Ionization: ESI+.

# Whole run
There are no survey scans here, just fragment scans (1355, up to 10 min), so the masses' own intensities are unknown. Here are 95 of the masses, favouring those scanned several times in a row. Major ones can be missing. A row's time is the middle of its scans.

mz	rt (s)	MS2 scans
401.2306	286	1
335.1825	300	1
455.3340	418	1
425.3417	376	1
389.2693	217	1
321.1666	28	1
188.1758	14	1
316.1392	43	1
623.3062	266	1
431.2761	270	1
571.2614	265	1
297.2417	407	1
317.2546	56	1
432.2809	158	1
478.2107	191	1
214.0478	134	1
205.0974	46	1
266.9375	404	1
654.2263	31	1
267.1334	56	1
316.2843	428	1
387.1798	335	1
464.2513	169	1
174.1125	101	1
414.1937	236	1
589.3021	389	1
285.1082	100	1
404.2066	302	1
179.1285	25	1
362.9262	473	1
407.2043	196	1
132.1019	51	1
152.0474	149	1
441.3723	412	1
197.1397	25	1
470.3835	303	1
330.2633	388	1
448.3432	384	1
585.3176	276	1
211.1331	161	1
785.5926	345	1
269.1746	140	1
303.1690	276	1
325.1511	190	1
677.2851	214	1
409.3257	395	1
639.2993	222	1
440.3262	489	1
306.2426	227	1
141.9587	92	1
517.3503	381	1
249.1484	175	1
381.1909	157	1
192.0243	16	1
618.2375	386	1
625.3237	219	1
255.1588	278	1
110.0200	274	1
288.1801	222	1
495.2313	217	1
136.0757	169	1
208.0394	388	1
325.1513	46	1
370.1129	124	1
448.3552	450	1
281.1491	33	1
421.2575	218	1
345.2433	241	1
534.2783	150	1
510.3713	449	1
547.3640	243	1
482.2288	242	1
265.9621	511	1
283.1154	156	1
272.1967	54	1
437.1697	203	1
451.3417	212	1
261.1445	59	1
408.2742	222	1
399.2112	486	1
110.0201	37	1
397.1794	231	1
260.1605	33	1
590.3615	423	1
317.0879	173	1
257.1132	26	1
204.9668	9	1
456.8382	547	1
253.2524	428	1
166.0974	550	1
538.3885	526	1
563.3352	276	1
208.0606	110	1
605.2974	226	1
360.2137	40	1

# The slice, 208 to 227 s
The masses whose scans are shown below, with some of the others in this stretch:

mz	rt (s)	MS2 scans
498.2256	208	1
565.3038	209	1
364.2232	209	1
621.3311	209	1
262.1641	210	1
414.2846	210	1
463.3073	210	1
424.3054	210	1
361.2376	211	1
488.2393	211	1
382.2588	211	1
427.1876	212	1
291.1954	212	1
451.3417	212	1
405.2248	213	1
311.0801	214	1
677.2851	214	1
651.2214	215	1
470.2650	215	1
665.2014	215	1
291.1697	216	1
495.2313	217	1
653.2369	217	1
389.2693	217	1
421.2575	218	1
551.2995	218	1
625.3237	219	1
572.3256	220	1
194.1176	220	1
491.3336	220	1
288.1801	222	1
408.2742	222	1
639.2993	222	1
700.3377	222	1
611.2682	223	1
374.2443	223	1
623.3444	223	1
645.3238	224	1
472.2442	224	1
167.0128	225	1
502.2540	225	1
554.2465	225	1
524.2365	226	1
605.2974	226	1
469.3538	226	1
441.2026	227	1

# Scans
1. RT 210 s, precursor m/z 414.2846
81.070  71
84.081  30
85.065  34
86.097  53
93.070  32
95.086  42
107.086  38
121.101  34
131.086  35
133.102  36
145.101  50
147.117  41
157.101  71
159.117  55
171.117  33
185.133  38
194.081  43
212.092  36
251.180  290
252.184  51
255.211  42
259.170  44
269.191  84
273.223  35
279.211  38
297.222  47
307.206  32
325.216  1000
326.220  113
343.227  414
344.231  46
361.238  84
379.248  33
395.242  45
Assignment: C22H40NO6+; most likely C22H36O6 as [M+NH4]+. No structure assigned. (p = 0.93). Likely class: Steroids and steroid derivatives.
Fragment ions:
m/z 81.070 C6H9+
m/z 95.086 C7H11+
m/z 145.101 C11H13+
m/z 147.117 C11H15+
m/z 157.101 C12H13+
m/z 159.117 C12H15+
m/z 194.081 C10H12NO3+
m/z 251.180 C19H23+
m/z 255.211 C19H27+
m/z 269.191 C19H25O+
m/z 297.222 C21H29O+
m/z 325.216 C22H29O2+
m/z 343.227 C22H31O3+
m/z 361.238 C22H33O4+

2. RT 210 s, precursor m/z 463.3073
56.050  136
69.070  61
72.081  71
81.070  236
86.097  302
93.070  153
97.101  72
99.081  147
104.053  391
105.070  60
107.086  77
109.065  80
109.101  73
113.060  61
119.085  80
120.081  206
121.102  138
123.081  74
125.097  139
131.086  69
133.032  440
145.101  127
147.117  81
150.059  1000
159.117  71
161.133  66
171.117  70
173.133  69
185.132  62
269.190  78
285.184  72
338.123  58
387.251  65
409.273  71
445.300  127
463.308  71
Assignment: Fragments with one fitting formula: 173.133 C13H17+, 171.117 C13H15+, 161.133 C12H17+, 159.117 C12H15+, 147.117 C11H15+, 145.101 C11H13+, 131.086 C10H11+, 125.097 C8H13O+, 121.102 C9H13+, 120.081 C8H10N+, 119.085 C9H11+, 109.101 C8H13+, 109.065 C7H9O+, 107.086 C8H11+, 105.070 C8H9+, 97.101 C7H13+, 93.070 C7H9+, 86.097 C5H12N+, 81.070 C6H9+, 72.081 C4H10N+, 69.070 C5H9+, 56.050 C3H6N+. Often a marker: 120.081 (phenylalanine immonium), 86.097 (leucine or isoleucine immonium); isomers are possible. No formula scored well. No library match.

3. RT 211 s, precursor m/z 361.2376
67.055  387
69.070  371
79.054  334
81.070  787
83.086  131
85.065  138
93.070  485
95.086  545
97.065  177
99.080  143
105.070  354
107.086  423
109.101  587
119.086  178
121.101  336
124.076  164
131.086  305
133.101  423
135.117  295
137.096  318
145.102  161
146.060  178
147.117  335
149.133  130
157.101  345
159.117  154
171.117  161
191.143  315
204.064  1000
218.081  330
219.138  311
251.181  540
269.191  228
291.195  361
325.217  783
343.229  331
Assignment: Appears at about the same time as scan 1, and the two masses fit one molecule, C22H36O6, as [M+NH4]+ there and [M+H-2H2O]+ here. Going by this scan only: Losses from the precursor: H2O to 343.229, 2 H2O to 325.217. Fragments with one fitting formula: 171.117 C13H15+, 159.117 C12H15+, 157.101 C12H13+, 149.133 C11H17+, 147.117 C11H15+, 145.102 C11H13+, 135.117 C10H15+, 133.101 C10H13+, 131.086 C10H11+, 124.076 C7H10NO+, 121.101 C9H13+, 119.086 C9H11+, 109.101 C8H13+, 107.086 C8H11+, 105.070 C8H9+, 97.065 C6H9O+, 95.086 C7H11+, 93.070 C7H9+, 85.065 C5H9O+, 83.086 C6H11+, 81.070 C6H9+, 79.054 C6H7+, 69.070 C5H9+, 67.055 C5H7+. No formula scored well. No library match.

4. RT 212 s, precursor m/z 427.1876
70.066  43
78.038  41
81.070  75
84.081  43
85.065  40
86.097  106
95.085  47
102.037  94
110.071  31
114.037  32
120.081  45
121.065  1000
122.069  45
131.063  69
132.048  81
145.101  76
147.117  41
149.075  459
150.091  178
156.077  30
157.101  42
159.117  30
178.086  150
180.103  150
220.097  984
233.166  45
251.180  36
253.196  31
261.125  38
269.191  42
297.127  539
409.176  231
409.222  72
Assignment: C20H31N2O6S+; most likely C20H30N2O6S as [M+H]+. No structure assigned. (p = 0.93). Likely class: Fatty Acyls.
Fragment ions:
m/z 70.066 C4H8N+
m/z 78.038 C2H8NS+
m/z 81.070 C6H9+
m/z 84.081 C5H10N+
m/z 86.097 C5H12N+
m/z 95.085 C7H11+
m/z 102.037 C4H8NS+
m/z 120.081 C8H10N+
m/z 121.065 C8H9O+
m/z 131.063 C5H11N2S+
m/z 132.048 C5H10NOS+
m/z 145.101 C11H13+
m/z 147.117 C11H15+
m/z 149.075 C5H13N2OS+
m/z 150.091 C9H12NO+
m/z 157.101 C12H13+
m/z 178.086 C10H12NO2+
m/z 180.103 C10H14NO2+
m/z 220.097 C12H14NO3+
m/z 233.166 C14H21N2O+
m/z 269.191 C19H25O+
m/z 297.127 C14H21N2O3S+

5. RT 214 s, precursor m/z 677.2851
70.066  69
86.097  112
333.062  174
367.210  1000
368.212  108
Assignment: Fragments with one fitting formula: 86.097 C5H12N+, 70.066 C4H8N+. No formula scored well. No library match.

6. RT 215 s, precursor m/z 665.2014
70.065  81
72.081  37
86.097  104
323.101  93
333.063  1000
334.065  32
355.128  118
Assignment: Fragments with one fitting formula: 86.097 C5H12N+, 70.065 C4H8N+. Formula candidates: C26H37N2O18+, score 0.12. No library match.

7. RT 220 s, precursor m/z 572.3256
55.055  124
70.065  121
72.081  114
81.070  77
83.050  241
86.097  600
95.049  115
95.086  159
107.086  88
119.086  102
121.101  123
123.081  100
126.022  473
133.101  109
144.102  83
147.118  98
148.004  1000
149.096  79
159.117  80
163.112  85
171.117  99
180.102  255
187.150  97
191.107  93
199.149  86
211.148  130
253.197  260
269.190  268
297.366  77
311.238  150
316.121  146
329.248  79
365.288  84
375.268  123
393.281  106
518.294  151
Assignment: Losses from the precursor: 3 H2O to 518.294. Formula candidates: C29H50NO8S+, score 0.60. Assuming C29H50NO8S+: fragment formulas: 518.294 C29H44NO5S+, 375.268 C27H35O+, 365.288 C23H41OS+, 329.248 C22H33O2+, 316.121 C14H22NO5S+, 311.238 C22H31O+, 269.190 C19H25O+, 253.197 C19H25+, 211.148 C16H19+, 199.149 C15H19+, 191.107 C12H15O2+, 180.102 C10H14NO2+, 171.117 C13H15+, 163.112 C11H15O+, 159.117 C12H15+, 149.096 C10H13O+, 147.118 C11H15+, 144.102 C7H14NO2+, 133.101 C10H13+, 126.022 C2H8NO3S+, 123.081 C8H11O+, 121.101 C9H13+, 119.086 C9H11+, 107.086 C8H11+, 95.086 C7H11+, 95.049 C6H7O+, 86.097 C5H12N+, 83.050 C5H7O+, 81.070 C6H9+, 72.081 C4H10N+, 70.065 C4H8N+, 55.055 C4H7+. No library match.

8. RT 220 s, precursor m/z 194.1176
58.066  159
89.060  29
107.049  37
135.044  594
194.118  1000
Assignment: [M]+ of C11H16NO2; best candidate, uncertain: (4-carboxyphenyl)methyl-trimethylazanium, C[N+](C)(C)Cc1ccc(C(=O)O)cc1. (p = 0.58).
Structure candidates for C11H16NO2 [M]+, most likely first:
(4-carboxyphenyl)methyl-trimethylazanium, C[N+](C)(C)Cc1ccc(C(=O)O)cc1, p=58%
(3-carboxyphenyl)methyl-trimethylazanium, C[N+](C)(C)Cc1cccc(C(=O)O)c1, p=6%
not listed, p=36%
Fragment ions:
m/z 58.066 C3H8N+
m/z 107.049 C7H7O+
m/z 135.044 C8H7O2+
m/z 194.118 C11H16NO2+ (precursor)

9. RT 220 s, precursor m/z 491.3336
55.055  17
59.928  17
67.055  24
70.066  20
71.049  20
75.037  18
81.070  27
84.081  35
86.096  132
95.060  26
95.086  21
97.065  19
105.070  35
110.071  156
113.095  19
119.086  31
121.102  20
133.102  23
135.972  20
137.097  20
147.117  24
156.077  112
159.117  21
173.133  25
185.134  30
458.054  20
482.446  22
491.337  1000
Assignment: Fragments with one fitting formula: 173.133 C13H17+, 159.117 C12H15+, 147.117 C11H15+, 137.097 C9H13O+, 133.102 C10H13+, 121.102 C9H13+, 119.086 C9H11+, 105.070 C8H9+, 97.065 C6H9O+, 95.086 C7H11+, 95.060 C5H7N2+, 86.096 C5H12N+, 84.081 C5H10N+, 81.070 C6H9+, 71.049 C4H7O+, 70.066 C4H8N+, 67.055 C5H7+, 55.055 C4H7+. Often a marker: 86.096 (leucine or isoleucine immonium), 84.081 (lysine or pipecolate immonium); isomers are possible. No formula scored well. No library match.

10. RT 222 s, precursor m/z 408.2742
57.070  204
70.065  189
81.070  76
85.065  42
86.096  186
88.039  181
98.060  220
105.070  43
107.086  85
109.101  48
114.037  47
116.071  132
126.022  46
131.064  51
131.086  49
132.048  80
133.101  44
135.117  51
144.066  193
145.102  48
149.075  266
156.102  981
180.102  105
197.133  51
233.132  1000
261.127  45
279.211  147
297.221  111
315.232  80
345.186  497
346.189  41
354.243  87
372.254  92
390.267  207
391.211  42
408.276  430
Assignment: Ion formula probably C23H38NO5+. (p = 0.53).
Fragment ions:
m/z 57.070 C4H9+
m/z 70.065 C4H8N+
m/z 81.070 C6H9+
m/z 85.065 C5H9O+
m/z 86.096 C5H12N+
m/z 88.039 C3H6NO2+
m/z 98.060 C5H8NO+
m/z 105.070 C8H9+
m/z 107.086 C8H11+
m/z 109.101 C8H13+
m/z 116.071 C5H10NO2+
m/z 131.086 C10H11+
m/z 133.101 C10H13+
m/z 135.117 C10H15+
m/z 144.066 C6H10NO3+
m/z 145.102 C11H13+
m/z 156.102 C8H14NO2+
m/z 180.102 C10H14NO2+
m/z 197.133 C15H17+
m/z 279.211 C21H27+
m/z 297.221 C21H29O+
m/z 315.232 C21H31O2+
m/z 354.243 C23H32NO2+
m/z 372.254 C23H34NO3+
m/z 408.276 C23H38NO5+ (precursor)

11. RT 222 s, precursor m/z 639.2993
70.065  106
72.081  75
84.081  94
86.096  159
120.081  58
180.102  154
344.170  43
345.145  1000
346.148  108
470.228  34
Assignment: Fragments with one fitting formula: 120.081 C8H10N+, 86.096 C5H12N+, 84.081 C5H10N+, 72.081 C4H10N+, 70.065 C4H8N+. Often a marker: 86.096 (leucine or isoleucine immonium); isomers are possible. No formula scored well. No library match.

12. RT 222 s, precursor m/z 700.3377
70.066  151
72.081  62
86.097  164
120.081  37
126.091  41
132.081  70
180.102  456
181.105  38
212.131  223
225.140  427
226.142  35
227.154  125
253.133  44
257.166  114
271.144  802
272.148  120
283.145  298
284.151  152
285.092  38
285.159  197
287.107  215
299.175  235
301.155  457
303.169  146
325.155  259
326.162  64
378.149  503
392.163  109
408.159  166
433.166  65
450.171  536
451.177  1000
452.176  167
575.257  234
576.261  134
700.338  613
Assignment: Fragments with one fitting formula: 132.081 C9H10N+, 86.097 C5H12N+, 72.081 C4H10N+, 70.066 C4H8N+. Often a marker: 86.097 (leucine or isoleucine immonium), 70.066 (proline immonium); isomers are possible. No formula scored well. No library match.

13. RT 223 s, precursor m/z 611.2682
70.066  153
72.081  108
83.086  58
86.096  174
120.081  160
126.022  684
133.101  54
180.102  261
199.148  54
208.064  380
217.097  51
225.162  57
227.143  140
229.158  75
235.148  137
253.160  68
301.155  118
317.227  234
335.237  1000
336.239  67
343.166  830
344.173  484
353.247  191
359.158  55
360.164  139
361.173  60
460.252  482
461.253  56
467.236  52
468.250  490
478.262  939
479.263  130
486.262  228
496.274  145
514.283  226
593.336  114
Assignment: C26H47N2O10S2+; most likely C26H43NO10S2 as [M+NH4]+. No structure assigned. (p = 0.76). Likely class: Steroids and steroid derivatives.
Structure candidates for C26H43NO10S2 [M+NH4]+, most likely first:
CC(CCC(=O)NCCS(=O)(=O)O)C1CCC2C3C(=O)CC4CC(OS(=O)(=O)O)CCC4(C)C3CC(O)C12C (in silico), p=12%
not listed, p=88%
Fragment ions:
m/z 70.066 C4H8N+
m/z 72.081 C4H10N+
m/z 83.086 C6H11+
m/z 86.096 C5H12N+
m/z 120.081 C8H10N+
m/z 126.022 C2H8NO3S+
m/z 133.101 C10H13+
m/z 180.102 C10H14NO2+
m/z 199.148 C15H19+
m/z 208.064 C7H14NO4S+
m/z 217.097 C12H13N2O2+
m/z 227.143 C16H19O+
m/z 229.158 C16H21O+
m/z 253.160 C18H21O+
m/z 301.155 C17H21N2O3+
m/z 460.252 C22H38NO9+
m/z 496.274 C23H46NO6S2+
m/z 514.283 C26H44NO7S+

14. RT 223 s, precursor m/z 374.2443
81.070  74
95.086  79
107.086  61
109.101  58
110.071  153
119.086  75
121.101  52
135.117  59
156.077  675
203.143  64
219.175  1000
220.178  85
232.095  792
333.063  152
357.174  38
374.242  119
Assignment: C21H32N3O3+; most likely C21H31N3O3 as [M+H]+. No structure assigned. (p = 0.90). Likely class: Carboxylic acids and derivatives. This scan alone may not settle the call.
Structure candidates for C21H31N3O3 [M+H]+, most likely first:
CC(C)(C)c1cc(CNC(Cc2cnc[nH]2)C(=O)O)cc(C(C)(C)C)c1O (in silico), p=16%
not listed, p=84%
Fragment ions:
m/z 81.070 C6H9+
m/z 95.086 C7H11+
m/z 107.086 C8H11+
m/z 109.101 C8H13+
m/z 110.071 C5H8N3+
m/z 119.086 C9H11+
m/z 121.101 C9H13+
m/z 135.117 C10H15+
m/z 156.077 C6H10N3O2+
m/z 203.143 C14H19O+
m/z 219.175 C15H23O+
m/z 374.242 C21H32N3O3+ (precursor)

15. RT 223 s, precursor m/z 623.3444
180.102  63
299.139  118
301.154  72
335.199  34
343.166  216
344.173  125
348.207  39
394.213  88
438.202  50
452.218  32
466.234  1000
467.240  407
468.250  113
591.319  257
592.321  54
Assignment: Ion formula probably C34H47N4O7+. (p = 0.66).
Fragment ions:
m/z 180.102 C10H14NO2+
m/z 299.139 C17H19N2O3+
m/z 301.154 C17H21N2O3+
m/z 343.166 C19H23N2O4+
m/z 344.173 C19H24N2O4+•
m/z 394.213 C23H28N3O3+
m/z 438.202 C24H28N3O5+
m/z 466.234 C26H32N3O5+
m/z 468.250 C26H34N3O5+
m/z 591.319 C33H43N4O6+

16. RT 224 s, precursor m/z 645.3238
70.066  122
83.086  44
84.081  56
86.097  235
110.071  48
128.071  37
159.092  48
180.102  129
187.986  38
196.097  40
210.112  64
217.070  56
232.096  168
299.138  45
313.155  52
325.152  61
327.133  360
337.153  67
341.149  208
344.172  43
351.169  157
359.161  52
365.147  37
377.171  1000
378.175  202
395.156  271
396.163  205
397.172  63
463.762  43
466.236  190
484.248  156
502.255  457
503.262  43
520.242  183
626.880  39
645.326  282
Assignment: Ion formula probably C34H46N4NaO7+. Another ion of the same compound would help confirm this. (p = 0.55).
Fragment ions:
m/z 70.066 C4H8N+
m/z 83.086 C6H11+
m/z 84.081 C5H10N+
m/z 86.097 C5H12N+
m/z 110.071 C5H8N3+
m/z 159.092 C10H11N2+
m/z 180.102 C10H14NO2+
m/z 196.097 C10H14NO3+
m/z 210.112 C11H16NO3+
m/z 503.262 C27H36N4NaO4+
m/z 645.326 C34H46N4NaO7+ (precursor)

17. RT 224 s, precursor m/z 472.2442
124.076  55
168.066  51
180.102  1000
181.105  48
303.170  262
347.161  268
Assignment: Ion formula probably C25H34N3O6+. Another ion of the same compound would help confirm this. (p = 0.73).
Fragment ions:
m/z 124.076 C7H10NO+
m/z 168.066 C8H10NO3+
m/z 180.102 C10H14NO2+
m/z 303.170 C17H23N2O3+
m/z 347.161 C18H23N2O5+

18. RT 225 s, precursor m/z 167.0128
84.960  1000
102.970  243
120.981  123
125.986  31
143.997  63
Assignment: Reads as inorganic or metal-containing ion. (p = 0.80)

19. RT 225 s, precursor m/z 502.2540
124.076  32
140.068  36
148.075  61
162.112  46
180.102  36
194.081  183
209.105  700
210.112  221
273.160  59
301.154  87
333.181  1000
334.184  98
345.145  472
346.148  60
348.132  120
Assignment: Formula candidates: C26H36N3O7+, score 0.18. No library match.

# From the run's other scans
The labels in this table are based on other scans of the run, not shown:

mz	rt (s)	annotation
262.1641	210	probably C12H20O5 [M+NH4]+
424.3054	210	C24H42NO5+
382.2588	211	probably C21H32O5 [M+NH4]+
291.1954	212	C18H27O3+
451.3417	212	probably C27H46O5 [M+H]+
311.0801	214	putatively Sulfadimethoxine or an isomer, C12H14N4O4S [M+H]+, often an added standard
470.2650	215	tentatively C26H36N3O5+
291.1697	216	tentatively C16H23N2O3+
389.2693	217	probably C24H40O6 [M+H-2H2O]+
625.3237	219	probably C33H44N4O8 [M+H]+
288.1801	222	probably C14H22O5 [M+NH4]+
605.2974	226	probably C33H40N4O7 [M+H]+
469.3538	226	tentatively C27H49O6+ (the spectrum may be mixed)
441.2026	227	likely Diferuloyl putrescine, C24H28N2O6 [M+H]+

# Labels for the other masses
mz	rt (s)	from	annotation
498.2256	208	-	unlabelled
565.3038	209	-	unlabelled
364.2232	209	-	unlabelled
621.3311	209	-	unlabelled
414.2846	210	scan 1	probably C22H36O6 [M+NH4]+
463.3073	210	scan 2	unlabelled
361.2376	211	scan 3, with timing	probably [M+H-2H2O]+ of the molecule that gives 414.2846 (C22H36O6)
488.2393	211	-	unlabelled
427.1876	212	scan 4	probably C20H30N2O6S [M+H]+
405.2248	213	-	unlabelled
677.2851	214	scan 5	unlabelled
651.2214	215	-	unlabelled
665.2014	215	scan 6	unlabelled
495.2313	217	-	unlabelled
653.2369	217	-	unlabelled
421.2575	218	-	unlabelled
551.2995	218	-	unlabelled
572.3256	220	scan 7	unlabelled
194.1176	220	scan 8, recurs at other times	tentatively (4-carboxyphenyl)methyl-trimethylazanium, C11H16NO2 [M]+, usually a lab contaminant (perhaps background, or a peak's tail)
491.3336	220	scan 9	unlabelled
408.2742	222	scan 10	tentatively C23H38NO5+
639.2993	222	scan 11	unlabelled
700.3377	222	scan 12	unlabelled
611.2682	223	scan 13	probably C26H43NO10S2 [M+NH4]+
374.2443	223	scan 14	probably C21H31N3O3 [M+H]+
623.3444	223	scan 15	tentatively C34H47N4O7+
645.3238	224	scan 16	tentatively C34H46N4NaO7+
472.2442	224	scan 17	tentatively C25H34N3O6+
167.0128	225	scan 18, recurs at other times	probably an inorganic or metal-containing ion (perhaps background, or a peak's tail)
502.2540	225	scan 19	unlabelled
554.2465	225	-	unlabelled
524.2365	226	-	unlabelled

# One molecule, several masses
- At 210 s, 2 masses probably come from one molecule, C22H36O6: 414.2846 [M+NH4]+ and 361.2376 [M+H-2H2O]+.